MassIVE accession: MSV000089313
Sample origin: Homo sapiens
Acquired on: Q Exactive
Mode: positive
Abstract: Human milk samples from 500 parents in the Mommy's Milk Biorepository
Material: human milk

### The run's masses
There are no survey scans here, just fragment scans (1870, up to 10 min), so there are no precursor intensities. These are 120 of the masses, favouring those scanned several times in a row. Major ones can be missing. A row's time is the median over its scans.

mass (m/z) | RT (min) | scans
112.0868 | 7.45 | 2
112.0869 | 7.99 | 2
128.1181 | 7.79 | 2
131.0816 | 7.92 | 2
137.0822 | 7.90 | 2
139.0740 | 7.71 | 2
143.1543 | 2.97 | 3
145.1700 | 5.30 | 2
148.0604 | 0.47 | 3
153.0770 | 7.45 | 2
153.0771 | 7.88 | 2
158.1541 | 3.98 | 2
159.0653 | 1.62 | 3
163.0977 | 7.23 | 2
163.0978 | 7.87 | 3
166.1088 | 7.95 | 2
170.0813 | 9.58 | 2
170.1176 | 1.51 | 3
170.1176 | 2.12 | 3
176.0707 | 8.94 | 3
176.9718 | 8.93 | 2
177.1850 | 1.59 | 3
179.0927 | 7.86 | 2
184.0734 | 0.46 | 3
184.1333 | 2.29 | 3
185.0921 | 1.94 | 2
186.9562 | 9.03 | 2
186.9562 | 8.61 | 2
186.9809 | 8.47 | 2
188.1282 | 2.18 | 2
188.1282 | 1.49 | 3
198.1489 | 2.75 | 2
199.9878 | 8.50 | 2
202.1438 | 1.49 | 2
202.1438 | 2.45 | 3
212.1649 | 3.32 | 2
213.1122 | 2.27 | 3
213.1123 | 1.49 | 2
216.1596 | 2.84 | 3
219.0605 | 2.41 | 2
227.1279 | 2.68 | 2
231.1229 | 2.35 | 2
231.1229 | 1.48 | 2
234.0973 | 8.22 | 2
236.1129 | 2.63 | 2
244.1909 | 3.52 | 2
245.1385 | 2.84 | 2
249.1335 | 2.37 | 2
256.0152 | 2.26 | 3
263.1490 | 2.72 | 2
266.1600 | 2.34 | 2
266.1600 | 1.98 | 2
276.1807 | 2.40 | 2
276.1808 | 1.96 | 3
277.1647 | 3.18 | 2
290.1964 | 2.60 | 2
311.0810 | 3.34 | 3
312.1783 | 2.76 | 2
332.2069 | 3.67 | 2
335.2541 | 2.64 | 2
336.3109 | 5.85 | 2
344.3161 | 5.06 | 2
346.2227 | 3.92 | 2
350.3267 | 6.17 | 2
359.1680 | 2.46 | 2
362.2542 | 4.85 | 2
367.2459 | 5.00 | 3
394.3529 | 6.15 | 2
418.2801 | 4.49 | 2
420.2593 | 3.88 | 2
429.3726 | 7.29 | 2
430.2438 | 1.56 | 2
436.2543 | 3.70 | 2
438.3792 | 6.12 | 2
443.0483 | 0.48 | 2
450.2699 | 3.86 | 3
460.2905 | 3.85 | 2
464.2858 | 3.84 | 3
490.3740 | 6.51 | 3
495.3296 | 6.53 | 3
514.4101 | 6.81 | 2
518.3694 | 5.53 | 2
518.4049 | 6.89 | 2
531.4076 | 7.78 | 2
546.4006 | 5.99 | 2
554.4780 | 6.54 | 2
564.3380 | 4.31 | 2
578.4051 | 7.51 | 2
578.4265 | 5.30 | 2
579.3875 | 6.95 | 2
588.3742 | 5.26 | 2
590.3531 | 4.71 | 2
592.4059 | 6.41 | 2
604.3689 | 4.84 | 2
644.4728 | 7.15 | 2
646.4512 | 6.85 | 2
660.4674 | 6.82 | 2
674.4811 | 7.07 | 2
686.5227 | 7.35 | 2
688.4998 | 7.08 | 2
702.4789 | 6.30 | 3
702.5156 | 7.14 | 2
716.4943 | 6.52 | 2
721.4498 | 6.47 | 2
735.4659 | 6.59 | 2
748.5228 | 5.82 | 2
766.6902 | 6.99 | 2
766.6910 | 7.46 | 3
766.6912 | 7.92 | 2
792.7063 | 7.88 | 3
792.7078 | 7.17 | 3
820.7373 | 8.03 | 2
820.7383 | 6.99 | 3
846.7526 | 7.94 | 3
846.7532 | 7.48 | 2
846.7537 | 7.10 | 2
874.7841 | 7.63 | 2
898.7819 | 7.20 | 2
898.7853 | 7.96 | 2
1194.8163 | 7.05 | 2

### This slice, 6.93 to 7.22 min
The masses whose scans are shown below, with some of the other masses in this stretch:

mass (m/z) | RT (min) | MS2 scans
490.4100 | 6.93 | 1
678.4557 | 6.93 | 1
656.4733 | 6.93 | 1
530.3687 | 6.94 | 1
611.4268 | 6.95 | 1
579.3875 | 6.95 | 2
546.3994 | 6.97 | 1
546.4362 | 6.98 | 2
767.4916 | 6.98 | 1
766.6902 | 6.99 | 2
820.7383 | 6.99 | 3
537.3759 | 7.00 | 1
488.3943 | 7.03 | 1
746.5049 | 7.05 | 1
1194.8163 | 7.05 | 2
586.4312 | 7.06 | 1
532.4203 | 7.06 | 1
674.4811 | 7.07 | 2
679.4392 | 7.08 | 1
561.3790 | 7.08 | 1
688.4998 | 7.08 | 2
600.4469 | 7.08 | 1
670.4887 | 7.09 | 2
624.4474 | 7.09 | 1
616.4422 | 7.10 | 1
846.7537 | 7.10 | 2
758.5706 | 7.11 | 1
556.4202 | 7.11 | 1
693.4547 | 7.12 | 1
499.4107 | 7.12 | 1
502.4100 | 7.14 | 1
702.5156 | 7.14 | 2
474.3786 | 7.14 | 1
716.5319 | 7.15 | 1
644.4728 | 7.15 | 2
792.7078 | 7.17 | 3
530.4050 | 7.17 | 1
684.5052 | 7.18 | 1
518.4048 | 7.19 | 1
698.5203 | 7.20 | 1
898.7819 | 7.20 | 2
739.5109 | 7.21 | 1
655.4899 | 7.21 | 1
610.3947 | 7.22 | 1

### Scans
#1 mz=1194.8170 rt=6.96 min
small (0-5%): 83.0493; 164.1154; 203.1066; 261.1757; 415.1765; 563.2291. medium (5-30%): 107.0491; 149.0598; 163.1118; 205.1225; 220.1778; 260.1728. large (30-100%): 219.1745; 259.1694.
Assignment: Likely Antioxidant 1010, CC(C)(C)c1cc(CCC(=O)OCC(COC(=O)CCc2cc(C(C)(C)C)c(O)c(C(C)(C)C)c2)(COC(=O)CCc2cc(C(C)(C)C)c(O)c(C(C)(C)C)c2)COC(=O)CCc2cc(C(C)(C)C)c(O)c(C(C)(C)C)c2)cc(C(C)(C)C)c1O (C73H108O12, [M+NH4]+).
Fragment ions:
  m/z 83.0493 C5H7O+
  m/z 107.0491 C7H7O+ hydroxybenzyl
  m/z 149.0598 C9H9O2+
  m/z 163.1118 C11H15O+
  m/z 205.1225 C13H17O2+
  m/z 219.1745 C15H23O+ (piece *Cc1cc(C(C)(C)C)c(O)c(C(C)(C)C)c1)
  m/z 259.1694 C17H23O2+
  m/z 415.1765 C23H27O7+
Possible structures for C73H108O12 [M+NH4]+ (probability):
  Antioxidant 1010, CC(C)(C)c1cc(CCC(=O)OCC(COC(=O)CCc2cc(C(C)(C)C)c(O)c(C(C)(C)C)c2)(COC(=O)CCc2cc(C(C)(C)C)c(O)c(C(C)(C)C)c2)COC(=O)CCc2cc(C(C)(C)C)c(O)c(C(C)(C)C)c2)cc(C(C)(C)C)c1O 0.73
  something else 0.27

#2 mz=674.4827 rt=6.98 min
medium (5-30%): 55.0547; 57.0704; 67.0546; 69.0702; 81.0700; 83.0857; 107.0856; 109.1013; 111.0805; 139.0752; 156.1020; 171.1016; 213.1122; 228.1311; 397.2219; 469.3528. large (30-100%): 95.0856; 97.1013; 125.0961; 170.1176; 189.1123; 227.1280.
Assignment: Composition C36H68NO10+; not identified further. Likely class: Glycerolipids.
Fragment ions:
  m/z 55.0547 C4H7+
  m/z 57.0704 C4H9+
  m/z 67.0546 C5H7+
  m/z 69.0702 C5H9+
  m/z 81.0700 C6H9+
  m/z 83.0857 C6H11+
  m/z 95.0856 C7H11+
  m/z 97.1013 C7H13+
  m/z 107.0856 C8H11+
  m/z 109.1013 C8H13+
  m/z 111.0805 C7H11O+
  m/z 125.0961 C8H13O+
  m/z 139.0752 C8H11O2+
  m/z 156.1020 C8H14NO2+
  m/z 170.1176 C9H16NO2+
  m/z 171.1016 C9H15O3+
  m/z 189.1123 C9H17O4+
  m/z 213.1122 C11H17O4+
  m/z 227.1280 C12H19O4+
  m/z 469.3528 C27H49O6+

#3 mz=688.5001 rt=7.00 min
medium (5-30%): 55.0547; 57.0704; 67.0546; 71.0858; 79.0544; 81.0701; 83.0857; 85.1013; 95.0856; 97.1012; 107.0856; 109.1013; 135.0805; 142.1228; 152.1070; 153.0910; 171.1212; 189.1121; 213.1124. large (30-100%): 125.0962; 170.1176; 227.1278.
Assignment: Composition C37H70NO10+; not identified further. Likely class: Glycerolipids. This scan alone may not settle the call.
Fragment ions:
  m/z 55.0547 C4H7+
  m/z 57.0704 C4H9+
  m/z 67.0546 C5H7+
  m/z 71.0858 C5H11+
  m/z 79.0544 C6H7+
  m/z 81.0701 C6H9+
  m/z 83.0857 C6H11+
  m/z 85.1013 C6H13+
  m/z 95.0856 C7H11+
  m/z 97.1012 C7H13+
  m/z 107.0856 C8H11+
  m/z 109.1013 C8H13+
  m/z 125.0962 C8H13O+
  m/z 135.0805 C9H11O+
  m/z 152.1070 C9H14NO+
  m/z 153.0910 C9H13O2+
  m/z 170.1176 C9H16NO2+
  m/z 189.1121 C9H17O4+
  m/z 213.1124 C11H17O4+
  m/z 227.1278 C12H19O4+

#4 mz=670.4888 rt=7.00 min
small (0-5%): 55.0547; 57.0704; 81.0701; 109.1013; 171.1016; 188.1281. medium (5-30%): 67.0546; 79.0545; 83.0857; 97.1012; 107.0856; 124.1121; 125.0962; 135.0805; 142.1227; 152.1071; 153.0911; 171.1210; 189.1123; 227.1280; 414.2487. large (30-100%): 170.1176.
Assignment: Ion C37H68NO9+, likely [M+H]+ of C37H67NO9; structure open. Likely class: Glycerolipids.
Fragment ions:
  m/z 55.0547 C4H7+
  m/z 57.0704 C4H9+
  m/z 67.0546 C5H7+
  m/z 79.0545 C6H7+
  m/z 81.0701 C6H9+
  m/z 83.0857 C6H11+
  m/z 97.1012 C7H13+
  m/z 107.0856 C8H11+
  m/z 109.1013 C8H13+
  m/z 124.1121 C8H14N+
  m/z 125.0962 C8H13O+
  m/z 135.0805 C9H11O+
  m/z 142.1227 C8H16NO+
  m/z 152.1071 C9H14NO+
  m/z 153.0911 C9H13O2+
  m/z 170.1176 C9H16NO2+
  m/z 171.1016 C9H15O3+
  m/z 188.1281 C9H18NO3+
  m/z 189.1123 C9H17O4+
  m/z 227.1280 C12H19O4+
  m/z 414.2487 C21H36NO7+

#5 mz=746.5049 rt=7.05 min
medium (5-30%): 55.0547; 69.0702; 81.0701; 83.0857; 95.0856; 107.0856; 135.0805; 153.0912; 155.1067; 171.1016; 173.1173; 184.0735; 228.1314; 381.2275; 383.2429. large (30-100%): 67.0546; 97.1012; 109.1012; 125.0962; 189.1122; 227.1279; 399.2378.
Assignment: Ion C39H72NO12+, likely [M+NH4]+ of C39H68O12; structure open.
Fragment ions:
  m/z 55.0547 C4H7+
  m/z 67.0546 C5H7+
  m/z 69.0702 C5H9+
  m/z 81.0701 C6H9+
  m/z 83.0857 C6H11+
  m/z 95.0856 C7H11+
  m/z 97.1012 C7H13+
  m/z 107.0856 C8H11+
  m/z 109.1012 C8H13+
  m/z 125.0962 C8H13O+
  m/z 135.0805 C9H11O+
  m/z 153.0912 C9H13O2+
  m/z 155.1067 C9H15O2+
  m/z 171.1016 C9H15O3+
  m/z 173.1173 C9H17O3+
  m/z 189.1122 C9H17O4+
  m/z 227.1279 C12H19O4+
  m/z 381.2275 C21H33O6+
  m/z 383.2429 C21H35O6+
  m/z 399.2378 C21H35O7+

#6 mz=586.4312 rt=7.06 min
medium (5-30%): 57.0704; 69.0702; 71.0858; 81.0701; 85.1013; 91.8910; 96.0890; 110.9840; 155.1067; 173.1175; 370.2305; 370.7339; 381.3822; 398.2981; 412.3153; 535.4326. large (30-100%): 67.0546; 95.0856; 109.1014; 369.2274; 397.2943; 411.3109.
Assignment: Tentative composition C32H60NO8+.
Fragment ions:
  m/z 57.0704 C4H9+
  m/z 67.0546 C5H7+
  m/z 69.0702 C5H9+
  m/z 71.0858 C5H11+
  m/z 81.0701 C6H9+
  m/z 85.1013 C6H13+
  m/z 95.0856 C7H11+
  m/z 109.1014 C8H13+
  m/z 155.1067 C9H15O2+
  m/z 173.1175 C9H17O3+
  m/z 369.2274 C20H33O6+
  m/z 397.2943 C23H41O5+
  m/z 411.3109 C24H43O5+

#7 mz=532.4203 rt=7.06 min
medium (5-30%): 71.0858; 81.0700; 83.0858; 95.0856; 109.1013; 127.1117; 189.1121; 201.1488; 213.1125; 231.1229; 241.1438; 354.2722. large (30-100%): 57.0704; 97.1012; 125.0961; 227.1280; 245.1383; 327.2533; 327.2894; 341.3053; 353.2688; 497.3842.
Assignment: Tentative composition C29H58NO7+.
Fragment ions:
  m/z 57.0704 C4H9+
  m/z 71.0858 C5H11+
  m/z 81.0700 C6H9+
  m/z 83.0858 C6H11+
  m/z 95.0856 C7H11+
  m/z 97.1012 C7H13+
  m/z 109.1013 C8H13+
  m/z 125.0961 C8H13O+
  m/z 127.1117 C8H15O+
  m/z 189.1121 C9H17O4+
  m/z 201.1488 C11H21O3+
  m/z 213.1125 C11H17O4+
  m/z 227.1280 C12H19O4+
  m/z 231.1229 C11H19O5+
  m/z 241.1438 C13H21O4+
  m/z 245.1383 C12H21O5+
  m/z 327.2533 C19H35O4+
  m/z 327.2894 C20H39O3+
  m/z 341.3053 C21H41O3+
  m/z 497.3842 C29H53O6+

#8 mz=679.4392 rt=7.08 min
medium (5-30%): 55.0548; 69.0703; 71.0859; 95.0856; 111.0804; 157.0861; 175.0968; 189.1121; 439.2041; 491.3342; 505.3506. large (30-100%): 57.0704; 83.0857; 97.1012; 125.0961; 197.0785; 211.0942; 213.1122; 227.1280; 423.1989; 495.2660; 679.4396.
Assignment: Tentative composition C36H64NaO10+.
Fragment ions:
  m/z 55.0548 C4H7+
  m/z 57.0704 C4H9+
  m/z 69.0703 C5H9+
  m/z 71.0859 C5H11+
  m/z 83.0857 C6H11+
  m/z 95.0856 C7H11+
  m/z 97.1012 C7H13+
  m/z 111.0804 C7H11O+
  m/z 125.0961 C8H13O+
  m/z 157.0861 C8H13O3+
  m/z 175.0968 C8H15O4+
  m/z 189.1121 C9H17O4+
  m/z 197.0785 C8H14NaO4+
  m/z 211.0942 C9H16NaO4+
  m/z 213.1122 C11H17O4+
  m/z 227.1280 C12H19O4+
  m/z 423.1989 C20H32NaO8+
  m/z 491.3342 C27H48NaO6+
  m/z 505.3506 C28H50NaO6+
  m/z 679.4396 precursor

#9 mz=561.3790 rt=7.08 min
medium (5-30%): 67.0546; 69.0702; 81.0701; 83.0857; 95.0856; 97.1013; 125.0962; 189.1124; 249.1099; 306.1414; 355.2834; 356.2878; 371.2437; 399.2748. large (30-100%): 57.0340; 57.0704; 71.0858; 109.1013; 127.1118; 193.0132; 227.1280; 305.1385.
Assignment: Tentative composition C33H53O7+.
Fragment ions:
  m/z 57.0340 C3H5O+
  m/z 57.0704 C4H9+
  m/z 67.0546 C5H7+
  m/z 69.0702 C5H9+
  m/z 71.0858 C5H11+
  m/z 81.0701 C6H9+
  m/z 83.0857 C6H11+
  m/z 95.0856 C7H11+
  m/z 97.1013 C7H13+
  m/z 109.1013 C8H13+
  m/z 125.0962 C8H13O+
  m/z 127.1118 C8H15O+
  m/z 189.1124 C9H17O4+
  m/z 193.0132 C9H5O5+
  m/z 227.1280 C12H19O4+
  m/z 305.1385 C17H21O5+
  m/z 355.2834 C21H39O4+
  m/z 371.2437 C20H35O6+
  m/z 399.2748 C22H39O6+

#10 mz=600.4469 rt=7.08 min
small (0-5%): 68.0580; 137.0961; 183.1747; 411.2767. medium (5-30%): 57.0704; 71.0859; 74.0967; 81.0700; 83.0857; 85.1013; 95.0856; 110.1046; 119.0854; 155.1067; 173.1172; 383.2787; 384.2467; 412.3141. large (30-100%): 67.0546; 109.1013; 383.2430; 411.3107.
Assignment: Composition C33H62NO8+; not identified further. Likely class: Glycerolipids.
Fragment ions:
  m/z 57.0704 C4H9+
  m/z 67.0546 C5H7+
  m/z 71.0859 C5H11+
  m/z 81.0700 C6H9+
  m/z 83.0857 C6H11+
  m/z 85.1013 C6H13+
  m/z 95.0856 C7H11+
  m/z 109.1013 C8H13+
  m/z 119.0854 C9H11+
  m/z 137.0961 C9H13O+
  m/z 155.1067 C9H15O2+
  m/z 173.1172 C9H17O3+
  m/z 183.1747 C12H23O+
  m/z 383.2430 C21H35O6+
  m/z 383.2787 C22H39O5+
  m/z 411.3107 C24H43O5+

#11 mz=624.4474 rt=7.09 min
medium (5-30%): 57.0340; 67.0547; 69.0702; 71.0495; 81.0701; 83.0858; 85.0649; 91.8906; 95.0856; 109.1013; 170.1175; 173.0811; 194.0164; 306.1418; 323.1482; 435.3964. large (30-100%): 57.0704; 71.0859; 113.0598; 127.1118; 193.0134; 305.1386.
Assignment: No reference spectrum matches. Formula: undetermined. Small ions: 173.0811 C8H13O4+, 170.1175 C9H16NO2+, 127.1118 C8H15O+, 113.0598 C6H9O2+, 109.1013 C8H13+, 95.0856 C7H11+, 85.0649 C5H9O+, 83.0858 C6H11+, 81.0701 C6H9+, 71.0859 C5H11+, 71.0495 C4H7O+, 69.0702 C5H9+, 67.0547 C5H7+, 57.0704 C4H9+, 57.0340 C3H5O+.

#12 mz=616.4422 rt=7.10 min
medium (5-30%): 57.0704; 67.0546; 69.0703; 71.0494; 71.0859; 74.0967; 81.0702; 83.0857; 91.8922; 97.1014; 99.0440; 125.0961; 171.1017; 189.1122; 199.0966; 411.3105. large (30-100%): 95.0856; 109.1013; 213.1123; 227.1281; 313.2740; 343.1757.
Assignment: Tentative composition C33H62NO9+.
Fragment ions:
  m/z 57.0704 C4H9+
  m/z 67.0546 C5H7+
  m/z 69.0703 C5H9+
  m/z 71.0494 C4H7O+
  m/z 71.0859 C5H11+
  m/z 74.0967 C4H12N+
  m/z 81.0702 C6H9+
  m/z 83.0857 C6H11+
  m/z 95.0856 C7H11+
  m/z 97.1014 C7H13+
  m/z 99.0440 C5H7O2+
  m/z 109.1013 C8H13+
  m/z 125.0961 C8H13O+
  m/z 171.1017 C9H15O3+
  m/z 189.1122 C9H17O4+
  m/z 199.0966 C10H15O4+
  m/z 213.1123 C11H17O4+
  m/z 227.1281 C12H19O4+
  m/z 313.2740 C19H37O3+
  m/z 343.1757 C17H27O7+
  m/z 411.3105 C24H43O5+

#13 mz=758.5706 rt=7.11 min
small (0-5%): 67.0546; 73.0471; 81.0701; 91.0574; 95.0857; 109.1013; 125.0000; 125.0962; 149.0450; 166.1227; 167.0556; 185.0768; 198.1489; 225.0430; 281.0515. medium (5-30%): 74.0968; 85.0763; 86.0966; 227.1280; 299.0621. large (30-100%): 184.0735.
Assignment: phosphatidylcholine; PC 34:2; C42H80NO8P; [M+H]+. Sum composition; the individual chains are not resolved.
Fragment ions:
  m/z 74.0968 C4H12N+
  m/z 86.0966 C5H12N+
  m/z 125.0000 C2H6O4P+
  m/z 184.0735 C5H15NO4P+
  m/z 227.1280 C12H19O4+

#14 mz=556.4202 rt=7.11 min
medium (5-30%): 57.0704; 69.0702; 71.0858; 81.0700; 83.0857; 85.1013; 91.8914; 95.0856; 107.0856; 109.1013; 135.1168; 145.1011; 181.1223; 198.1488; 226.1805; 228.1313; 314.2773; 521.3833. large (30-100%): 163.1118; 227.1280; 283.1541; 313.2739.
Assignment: Composition C31H58NO7+; not identified further. Likely class: Glycerolipids.
Fragment ions:
  m/z 57.0704 C4H9+
  m/z 69.0702 C5H9+
  m/z 71.0858 C5H11+
  m/z 81.0700 C6H9+
  m/z 83.0857 C6H11+
  m/z 85.1013 C6H13+
  m/z 95.0856 C7H11+
  m/z 107.0856 C8H11+
  m/z 109.1013 C8H13+
  m/z 135.1168 C10H15+
  m/z 145.1011 C11H13+
  m/z 163.1118 C11H15O+
  m/z 181.1223 C11H17O2+
  m/z 198.1488 C11H20NO2+
  m/z 226.1805 C13H24NO2+
  m/z 227.1280 C12H19O4+
  m/z 283.1541 C15H23O5+
  m/z 313.2739 C19H37O3+
  m/z 521.3833 C31H53O6+

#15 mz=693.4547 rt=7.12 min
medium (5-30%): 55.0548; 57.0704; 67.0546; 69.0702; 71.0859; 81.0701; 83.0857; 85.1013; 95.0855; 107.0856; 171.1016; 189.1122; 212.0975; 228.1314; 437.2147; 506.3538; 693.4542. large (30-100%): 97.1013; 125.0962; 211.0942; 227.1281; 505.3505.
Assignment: Tentative composition C37H66NaO10+.
Fragment ions:
  m/z 55.0548 C4H7+
  m/z 57.0704 C4H9+
  m/z 67.0546 C5H7+
  m/z 69.0702 C5H9+
  m/z 71.0859 C5H11+
  m/z 81.0701 C6H9+
  m/z 83.0857 C6H11+
  m/z 85.1013 C6H13+
  m/z 95.0855 C7H11+
  m/z 97.1013 C7H13+
  m/z 107.0856 C8H11+
  m/z 125.0962 C8H13O+
  m/z 171.1016 C9H15O3+
  m/z 189.1122 C9H17O4+
  m/z 211.0942 C9H16NaO4+
  m/z 227.1281 C12H19O4+
  m/z 437.2147 C21H34NaO8+
  m/z 505.3505 C28H50NaO6+
  m/z 693.4542 precursor

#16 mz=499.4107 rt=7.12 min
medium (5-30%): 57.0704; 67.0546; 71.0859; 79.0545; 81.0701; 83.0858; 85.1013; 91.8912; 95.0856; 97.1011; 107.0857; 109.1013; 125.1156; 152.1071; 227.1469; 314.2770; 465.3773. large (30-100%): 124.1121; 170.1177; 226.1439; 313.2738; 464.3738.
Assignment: Tentative composition C28H55N2O5+.
Fragment ions:
  m/z 57.0704 C4H9+
  m/z 67.0546 C5H7+
  m/z 71.0859 C5H11+
  m/z 79.0545 C6H7+
  m/z 81.0701 C6H9+
  m/z 83.0858 C6H11+
  m/z 85.1013 C6H13+
  m/z 95.0856 C7H11+
  m/z 97.1011 C7H13+
  m/z 107.0857 C8H11+
  m/z 109.1013 C8H13+
  m/z 124.1121 C8H14N+
  m/z 152.1071 C9H14NO+
  m/z 170.1177 C9H16NO2+
  m/z 226.1439 C12H20NO3+
  m/z 313.2738 C19H37O3+
  m/z 464.3738 C28H50NO4+

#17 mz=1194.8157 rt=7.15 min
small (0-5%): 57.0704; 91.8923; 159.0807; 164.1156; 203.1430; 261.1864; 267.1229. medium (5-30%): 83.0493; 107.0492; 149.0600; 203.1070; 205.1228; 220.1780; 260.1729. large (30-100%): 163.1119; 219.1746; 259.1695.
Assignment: Likely Antioxidant 1010, CC(C)(C)c1cc(CCC(=O)OCC(COC(=O)CCc2cc(C(C)(C)C)c(O)c(C(C)(C)C)c2)(COC(=O)CCc2cc(C(C)(C)C)c(O)c(C(C)(C)C)c2)COC(=O)CCc2cc(C(C)(C)C)c(O)c(C(C)(C)C)c2)cc(C(C)(C)C)c1O (C73H108O12, [M+NH4]+).
Fragment ions:
  m/z 83.0493 C5H7O+
  m/z 107.0492 C7H7O+ hydroxybenzyl
  m/z 149.0600 C9H9O2+
  m/z 163.1119 C11H15O+
  m/z 203.1070 C13H15O2+
  m/z 205.1228 C13H17O2+
  m/z 219.1746 C15H23O+ (piece *Cc1cc(C(C)(C)C)c(O)c(C(C)(C)C)c1)
  m/z 259.1695 C17H23O2+
Possible structures for C73H108O12 [M+NH4]+ (probability):
  Antioxidant 1010, CC(C)(C)c1cc(CCC(=O)OCC(COC(=O)CCc2cc(C(C)(C)C)c(O)c(C(C)(C)C)c2)(COC(=O)CCc2cc(C(C)(C)C)c(O)c(C(C)(C)C)c2)COC(=O)CCc2cc(C(C)(C)C)c(O)c(C(C)(C)C)c2)cc(C(C)(C)C)c1O 0.73
  something else 0.27

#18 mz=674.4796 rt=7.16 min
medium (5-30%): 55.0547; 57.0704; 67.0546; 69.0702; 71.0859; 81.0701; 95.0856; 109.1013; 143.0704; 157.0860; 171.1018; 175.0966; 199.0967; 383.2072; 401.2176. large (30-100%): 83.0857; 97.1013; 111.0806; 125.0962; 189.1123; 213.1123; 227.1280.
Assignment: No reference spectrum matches. Tentative formulas, best first: C43H64NO5+, score 0.15. Small ions: 171.1018 C9H15O3+, 157.0860 C8H13O3+, 143.0704 C7H11O3+, 125.0962 C8H13O+, 111.0806 C7H11O+, 109.1013 C8H13+, 97.1013 C7H13+, 95.0856 C7H11+, 83.0857 C6H11+, 81.0701 C6H9+, 71.0859 C5H11+, 69.0702 C5H9+, 67.0546 C5H7+, 57.0704 C4H9+, 55.0547 C4H7+.

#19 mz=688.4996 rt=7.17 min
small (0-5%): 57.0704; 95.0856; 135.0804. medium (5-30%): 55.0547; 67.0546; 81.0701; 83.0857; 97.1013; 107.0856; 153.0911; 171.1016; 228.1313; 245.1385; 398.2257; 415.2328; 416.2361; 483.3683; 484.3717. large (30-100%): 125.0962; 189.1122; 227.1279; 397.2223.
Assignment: Tentative composition C37H70NO10+.
Fragment ions:
  m/z 55.0547 C4H7+
  m/z 67.0546 C5H7+
  m/z 81.0701 C6H9+
  m/z 83.0857 C6H11+
  m/z 97.1013 C7H13+
  m/z 107.0856 C8H11+
  m/z 125.0962 C8H13O+
  m/z 153.0911 C9H13O2+
  m/z 171.1016 C9H15O3+
  m/z 189.1122 C9H17O4+
  m/z 227.1279 C12H19O4+
  m/z 245.1385 C12H21O5+
  m/z 415.2328 C21H35O8+
  m/z 483.3683 C28H51O6+

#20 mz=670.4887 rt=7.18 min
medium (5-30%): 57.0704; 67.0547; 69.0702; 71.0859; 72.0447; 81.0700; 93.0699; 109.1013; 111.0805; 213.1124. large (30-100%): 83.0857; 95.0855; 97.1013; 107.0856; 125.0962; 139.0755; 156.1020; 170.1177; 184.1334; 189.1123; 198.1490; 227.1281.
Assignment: Composition C37H68NO9+; not identified further. This ion alone may not settle the call.
Fragment ions:
  m/z 57.0704 C4H9+
  m/z 67.0547 C5H7+
  m/z 69.0702 C5H9+
  m/z 71.0859 C5H11+
  m/z 72.0447 C3H6NO+
  m/z 81.0700 C6H9+
  m/z 83.0857 C6H11+
  m/z 93.0699 C7H9+
  m/z 95.0855 C7H11+
  m/z 97.1013 C7H13+
  m/z 107.0856 C8H11+
  m/z 109.1013 C8H13+
  m/z 111.0805 C7H11O+
  m/z 125.0962 C8H13O+
  m/z 139.0755 C8H11O2+
  m/z 156.1020 C8H14NO2+
  m/z 170.1177 C9H16NO2+
  m/z 184.1334 C10H18NO2+
  m/z 189.1123 C9H17O4+
  m/z 198.1490 C11H20NO2+
  m/z 213.1124 C11H17O4+
  m/z 227.1281 C12H19O4+

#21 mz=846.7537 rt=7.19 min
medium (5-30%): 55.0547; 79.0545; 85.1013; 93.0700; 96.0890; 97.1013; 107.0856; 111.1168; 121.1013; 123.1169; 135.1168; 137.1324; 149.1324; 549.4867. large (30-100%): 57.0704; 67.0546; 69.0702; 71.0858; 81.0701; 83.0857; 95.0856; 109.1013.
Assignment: Ion C53H100NO6+, likely [M+NH4]+ of C53H96O6; structure open. Likely class: Glycerolipids.
Fragment ions:
  m/z 55.0547 C4H7+
  m/z 57.0704 C4H9+
  m/z 67.0546 C5H7+
  m/z 69.0702 C5H9+
  m/z 71.0858 C5H11+
  m/z 79.0545 C6H7+
  m/z 81.0701 C6H9+
  m/z 83.0857 C6H11+
  m/z 85.1013 C6H13+
  m/z 93.0700 C7H9+
  m/z 95.0856 C7H11+
  m/z 97.1013 C7H13+
  m/z 107.0856 C8H11+
  m/z 109.1013 C8H13+
  m/z 111.1168 C8H15+
  m/z 121.1013 C9H13+
  m/z 123.1169 C9H15+
  m/z 135.1168 C10H15+
  m/z 137.1324 C10H17+
  m/z 149.1324 C11H17+
  m/z 549.4867 C35H65O4+

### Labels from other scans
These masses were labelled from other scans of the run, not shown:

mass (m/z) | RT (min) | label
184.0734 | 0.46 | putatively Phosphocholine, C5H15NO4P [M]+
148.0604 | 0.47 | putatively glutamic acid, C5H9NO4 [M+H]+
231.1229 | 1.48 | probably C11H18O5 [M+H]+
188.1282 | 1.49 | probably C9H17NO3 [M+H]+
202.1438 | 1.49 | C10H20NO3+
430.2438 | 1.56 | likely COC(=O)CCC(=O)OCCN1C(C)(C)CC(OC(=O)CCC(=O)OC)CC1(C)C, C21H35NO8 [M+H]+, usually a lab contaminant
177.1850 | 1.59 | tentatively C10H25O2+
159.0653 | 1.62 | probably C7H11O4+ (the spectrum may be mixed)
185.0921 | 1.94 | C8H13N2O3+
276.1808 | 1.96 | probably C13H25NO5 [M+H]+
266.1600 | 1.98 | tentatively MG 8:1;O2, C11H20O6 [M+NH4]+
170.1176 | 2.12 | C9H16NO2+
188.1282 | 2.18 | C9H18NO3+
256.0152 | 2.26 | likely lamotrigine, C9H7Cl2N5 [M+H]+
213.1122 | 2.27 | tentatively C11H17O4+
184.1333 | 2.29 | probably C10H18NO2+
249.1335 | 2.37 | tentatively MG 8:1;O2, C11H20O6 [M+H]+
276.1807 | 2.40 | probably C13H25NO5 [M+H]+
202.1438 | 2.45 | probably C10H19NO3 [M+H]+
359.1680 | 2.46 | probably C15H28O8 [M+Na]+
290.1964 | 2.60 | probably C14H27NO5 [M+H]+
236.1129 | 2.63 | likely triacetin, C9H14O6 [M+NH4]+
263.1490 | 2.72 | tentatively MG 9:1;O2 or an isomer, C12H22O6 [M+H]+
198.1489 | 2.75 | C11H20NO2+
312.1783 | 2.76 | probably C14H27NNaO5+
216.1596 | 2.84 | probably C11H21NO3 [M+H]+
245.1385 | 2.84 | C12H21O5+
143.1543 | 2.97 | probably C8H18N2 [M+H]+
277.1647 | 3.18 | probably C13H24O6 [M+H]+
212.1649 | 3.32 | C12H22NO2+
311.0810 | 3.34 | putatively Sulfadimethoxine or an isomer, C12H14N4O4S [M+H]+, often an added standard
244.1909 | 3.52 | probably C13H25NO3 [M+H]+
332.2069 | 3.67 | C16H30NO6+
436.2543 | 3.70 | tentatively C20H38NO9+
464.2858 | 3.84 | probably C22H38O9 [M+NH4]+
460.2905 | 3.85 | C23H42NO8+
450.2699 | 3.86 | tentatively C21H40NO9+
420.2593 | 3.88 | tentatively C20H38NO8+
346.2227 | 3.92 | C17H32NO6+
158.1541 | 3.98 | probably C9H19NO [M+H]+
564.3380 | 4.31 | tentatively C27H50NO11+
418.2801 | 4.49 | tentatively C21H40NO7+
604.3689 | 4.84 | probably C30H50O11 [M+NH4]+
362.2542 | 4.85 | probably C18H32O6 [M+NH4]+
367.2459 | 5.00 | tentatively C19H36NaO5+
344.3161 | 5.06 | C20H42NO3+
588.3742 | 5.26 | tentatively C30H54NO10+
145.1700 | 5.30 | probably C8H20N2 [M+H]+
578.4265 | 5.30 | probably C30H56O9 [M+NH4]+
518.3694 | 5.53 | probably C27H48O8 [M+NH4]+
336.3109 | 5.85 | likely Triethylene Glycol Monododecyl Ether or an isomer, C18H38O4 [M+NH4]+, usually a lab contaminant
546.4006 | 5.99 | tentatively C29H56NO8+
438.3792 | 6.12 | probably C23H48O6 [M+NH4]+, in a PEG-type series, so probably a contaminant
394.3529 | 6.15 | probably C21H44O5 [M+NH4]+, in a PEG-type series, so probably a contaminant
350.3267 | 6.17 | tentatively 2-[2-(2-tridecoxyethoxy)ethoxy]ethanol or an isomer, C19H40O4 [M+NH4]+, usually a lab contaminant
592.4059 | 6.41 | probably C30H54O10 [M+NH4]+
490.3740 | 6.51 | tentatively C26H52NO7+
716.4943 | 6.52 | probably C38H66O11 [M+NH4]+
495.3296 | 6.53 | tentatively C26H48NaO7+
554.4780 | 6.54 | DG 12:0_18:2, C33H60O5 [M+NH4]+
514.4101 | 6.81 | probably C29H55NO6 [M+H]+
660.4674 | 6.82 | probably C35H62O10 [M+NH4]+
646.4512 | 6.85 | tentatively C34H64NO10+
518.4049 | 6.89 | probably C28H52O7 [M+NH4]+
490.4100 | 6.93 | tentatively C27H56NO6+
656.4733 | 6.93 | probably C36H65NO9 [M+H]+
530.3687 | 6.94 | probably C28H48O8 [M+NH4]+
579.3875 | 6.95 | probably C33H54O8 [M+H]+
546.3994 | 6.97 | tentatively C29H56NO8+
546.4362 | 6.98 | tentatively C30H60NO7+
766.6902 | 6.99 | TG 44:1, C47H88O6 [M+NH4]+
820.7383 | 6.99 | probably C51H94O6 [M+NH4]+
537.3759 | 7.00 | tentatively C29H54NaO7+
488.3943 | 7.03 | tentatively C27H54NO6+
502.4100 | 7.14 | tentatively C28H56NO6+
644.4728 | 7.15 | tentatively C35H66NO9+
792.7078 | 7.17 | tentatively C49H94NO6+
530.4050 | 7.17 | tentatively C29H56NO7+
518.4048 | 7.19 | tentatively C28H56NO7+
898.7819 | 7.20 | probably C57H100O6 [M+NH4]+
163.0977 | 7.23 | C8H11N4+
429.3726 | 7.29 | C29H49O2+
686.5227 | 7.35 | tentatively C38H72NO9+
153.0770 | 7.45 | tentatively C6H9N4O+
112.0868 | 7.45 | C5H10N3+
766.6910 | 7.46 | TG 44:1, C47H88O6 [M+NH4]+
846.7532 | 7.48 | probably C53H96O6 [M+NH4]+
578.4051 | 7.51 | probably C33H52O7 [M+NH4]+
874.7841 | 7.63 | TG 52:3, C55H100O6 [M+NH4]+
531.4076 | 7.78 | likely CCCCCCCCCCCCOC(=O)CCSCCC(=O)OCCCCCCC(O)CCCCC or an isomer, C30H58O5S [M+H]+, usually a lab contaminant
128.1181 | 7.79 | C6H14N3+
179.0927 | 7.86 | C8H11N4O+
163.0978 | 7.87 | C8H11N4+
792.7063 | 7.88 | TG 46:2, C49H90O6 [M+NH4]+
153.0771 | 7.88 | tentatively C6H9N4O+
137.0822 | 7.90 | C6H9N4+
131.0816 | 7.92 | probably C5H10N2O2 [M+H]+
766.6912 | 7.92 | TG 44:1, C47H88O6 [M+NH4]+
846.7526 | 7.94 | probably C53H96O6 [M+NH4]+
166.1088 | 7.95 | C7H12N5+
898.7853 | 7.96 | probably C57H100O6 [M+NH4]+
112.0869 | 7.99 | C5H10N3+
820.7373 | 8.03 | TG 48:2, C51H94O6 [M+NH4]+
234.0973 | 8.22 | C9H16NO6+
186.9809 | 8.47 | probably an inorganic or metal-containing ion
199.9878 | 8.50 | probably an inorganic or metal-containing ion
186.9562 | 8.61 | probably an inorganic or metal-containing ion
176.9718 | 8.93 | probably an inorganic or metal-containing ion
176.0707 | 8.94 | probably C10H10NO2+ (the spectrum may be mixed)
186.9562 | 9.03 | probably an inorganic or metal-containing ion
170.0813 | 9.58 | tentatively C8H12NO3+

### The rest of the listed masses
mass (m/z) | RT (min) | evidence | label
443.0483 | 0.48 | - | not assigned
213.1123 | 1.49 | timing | probably [M+H-H2O]+ of the molecule that gives 231.1229 (C11H18O5)
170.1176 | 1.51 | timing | probably [M+H-H2O]+ of the molecule that gives 188.1282 (C9H17NO3)
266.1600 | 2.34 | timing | probably [M+NH4]+ of the molecule that gives 249.1335 (tentatively MG 8:1;O2)
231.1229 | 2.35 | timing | probably [M+H-H2O]+ of the molecule that gives 249.1335 (tentatively MG 8:1;O2)
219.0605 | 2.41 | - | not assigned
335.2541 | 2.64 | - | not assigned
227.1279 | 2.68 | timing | probably [M+H-2H2O]+ of the molecule that gives 263.1490 (tentatively MG 9:1;O2 or an isomer)
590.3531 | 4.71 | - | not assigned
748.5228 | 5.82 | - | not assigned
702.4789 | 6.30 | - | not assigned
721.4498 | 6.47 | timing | probably [M+Na]+ of the molecule that gives 716.4943 (C38H66O11)
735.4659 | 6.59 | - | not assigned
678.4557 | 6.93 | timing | probably [M+Na]+ of the molecule that gives 656.4733 (C36H65NO9)
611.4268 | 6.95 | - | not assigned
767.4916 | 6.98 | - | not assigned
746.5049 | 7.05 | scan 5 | probably C39H68O12 [M+NH4]+
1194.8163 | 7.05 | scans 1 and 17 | likely Antioxidant 1010, C73H108O12 [M+NH4]+, usually a lab contaminant
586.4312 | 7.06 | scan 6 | tentatively C32H60NO8+
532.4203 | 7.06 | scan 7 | tentatively C29H58NO7+
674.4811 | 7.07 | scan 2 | C36H68NO10+
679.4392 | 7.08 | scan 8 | tentatively C36H64NaO10+
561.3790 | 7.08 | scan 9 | tentatively C33H53O7+
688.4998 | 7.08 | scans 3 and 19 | probably C37H70NO10+
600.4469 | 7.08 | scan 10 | C33H62NO8+
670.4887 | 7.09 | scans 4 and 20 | probably C37H67NO9 [M+H]+
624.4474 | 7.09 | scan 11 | not assigned
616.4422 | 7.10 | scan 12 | tentatively C33H62NO9+
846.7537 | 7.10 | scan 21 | probably C53H96O6 [M+NH4]+
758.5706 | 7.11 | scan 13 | PC 34:2, C42H80NO8P [M+H]+
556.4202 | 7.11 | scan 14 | C31H58NO7+
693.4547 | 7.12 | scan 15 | tentatively C37H66NaO10+
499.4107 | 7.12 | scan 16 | tentatively C28H55N2O5+
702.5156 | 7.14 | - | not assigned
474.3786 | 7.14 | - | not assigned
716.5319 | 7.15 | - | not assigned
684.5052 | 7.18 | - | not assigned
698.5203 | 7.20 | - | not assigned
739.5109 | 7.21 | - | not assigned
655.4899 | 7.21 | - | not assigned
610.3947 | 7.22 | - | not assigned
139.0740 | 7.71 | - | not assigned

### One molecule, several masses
- At 1.48 min, 2 masses probably come from one molecule, C11H18O5: 231.1229 [M+H]+ and 213.1123 [M+H-H2O]+.
- At 1.49 min, 2 masses probably come from one molecule, C9H17NO3: 188.1282 [M+H]+ and 170.1176 [M+H-H2O]+.
- At 2.37 min, 3 masses probably come from one molecule, tentatively MG 8:1;O2 (C11H20O6): 249.1335 [M+H]+, 266.1600 [M+NH4]+ and 231.1229 [M+H-H2O]+.
- At 2.72 min, 2 masses probably come from one molecule, tentatively MG 9:1;O2 or an isomer (C12H22O6): 263.1490 [M+H]+ and 227.1279 [M+H-2H2O]+.
- At 6.52 min, 2 masses probably come from one molecule, C38H66O11: 716.4943 [M+NH4]+ and 721.4498 [M+Na]+.
- At 6.93 min, 2 masses probably come from one molecule, C36H65NO9: 656.4733 [M+H]+ and 678.4557 [M+Na]+.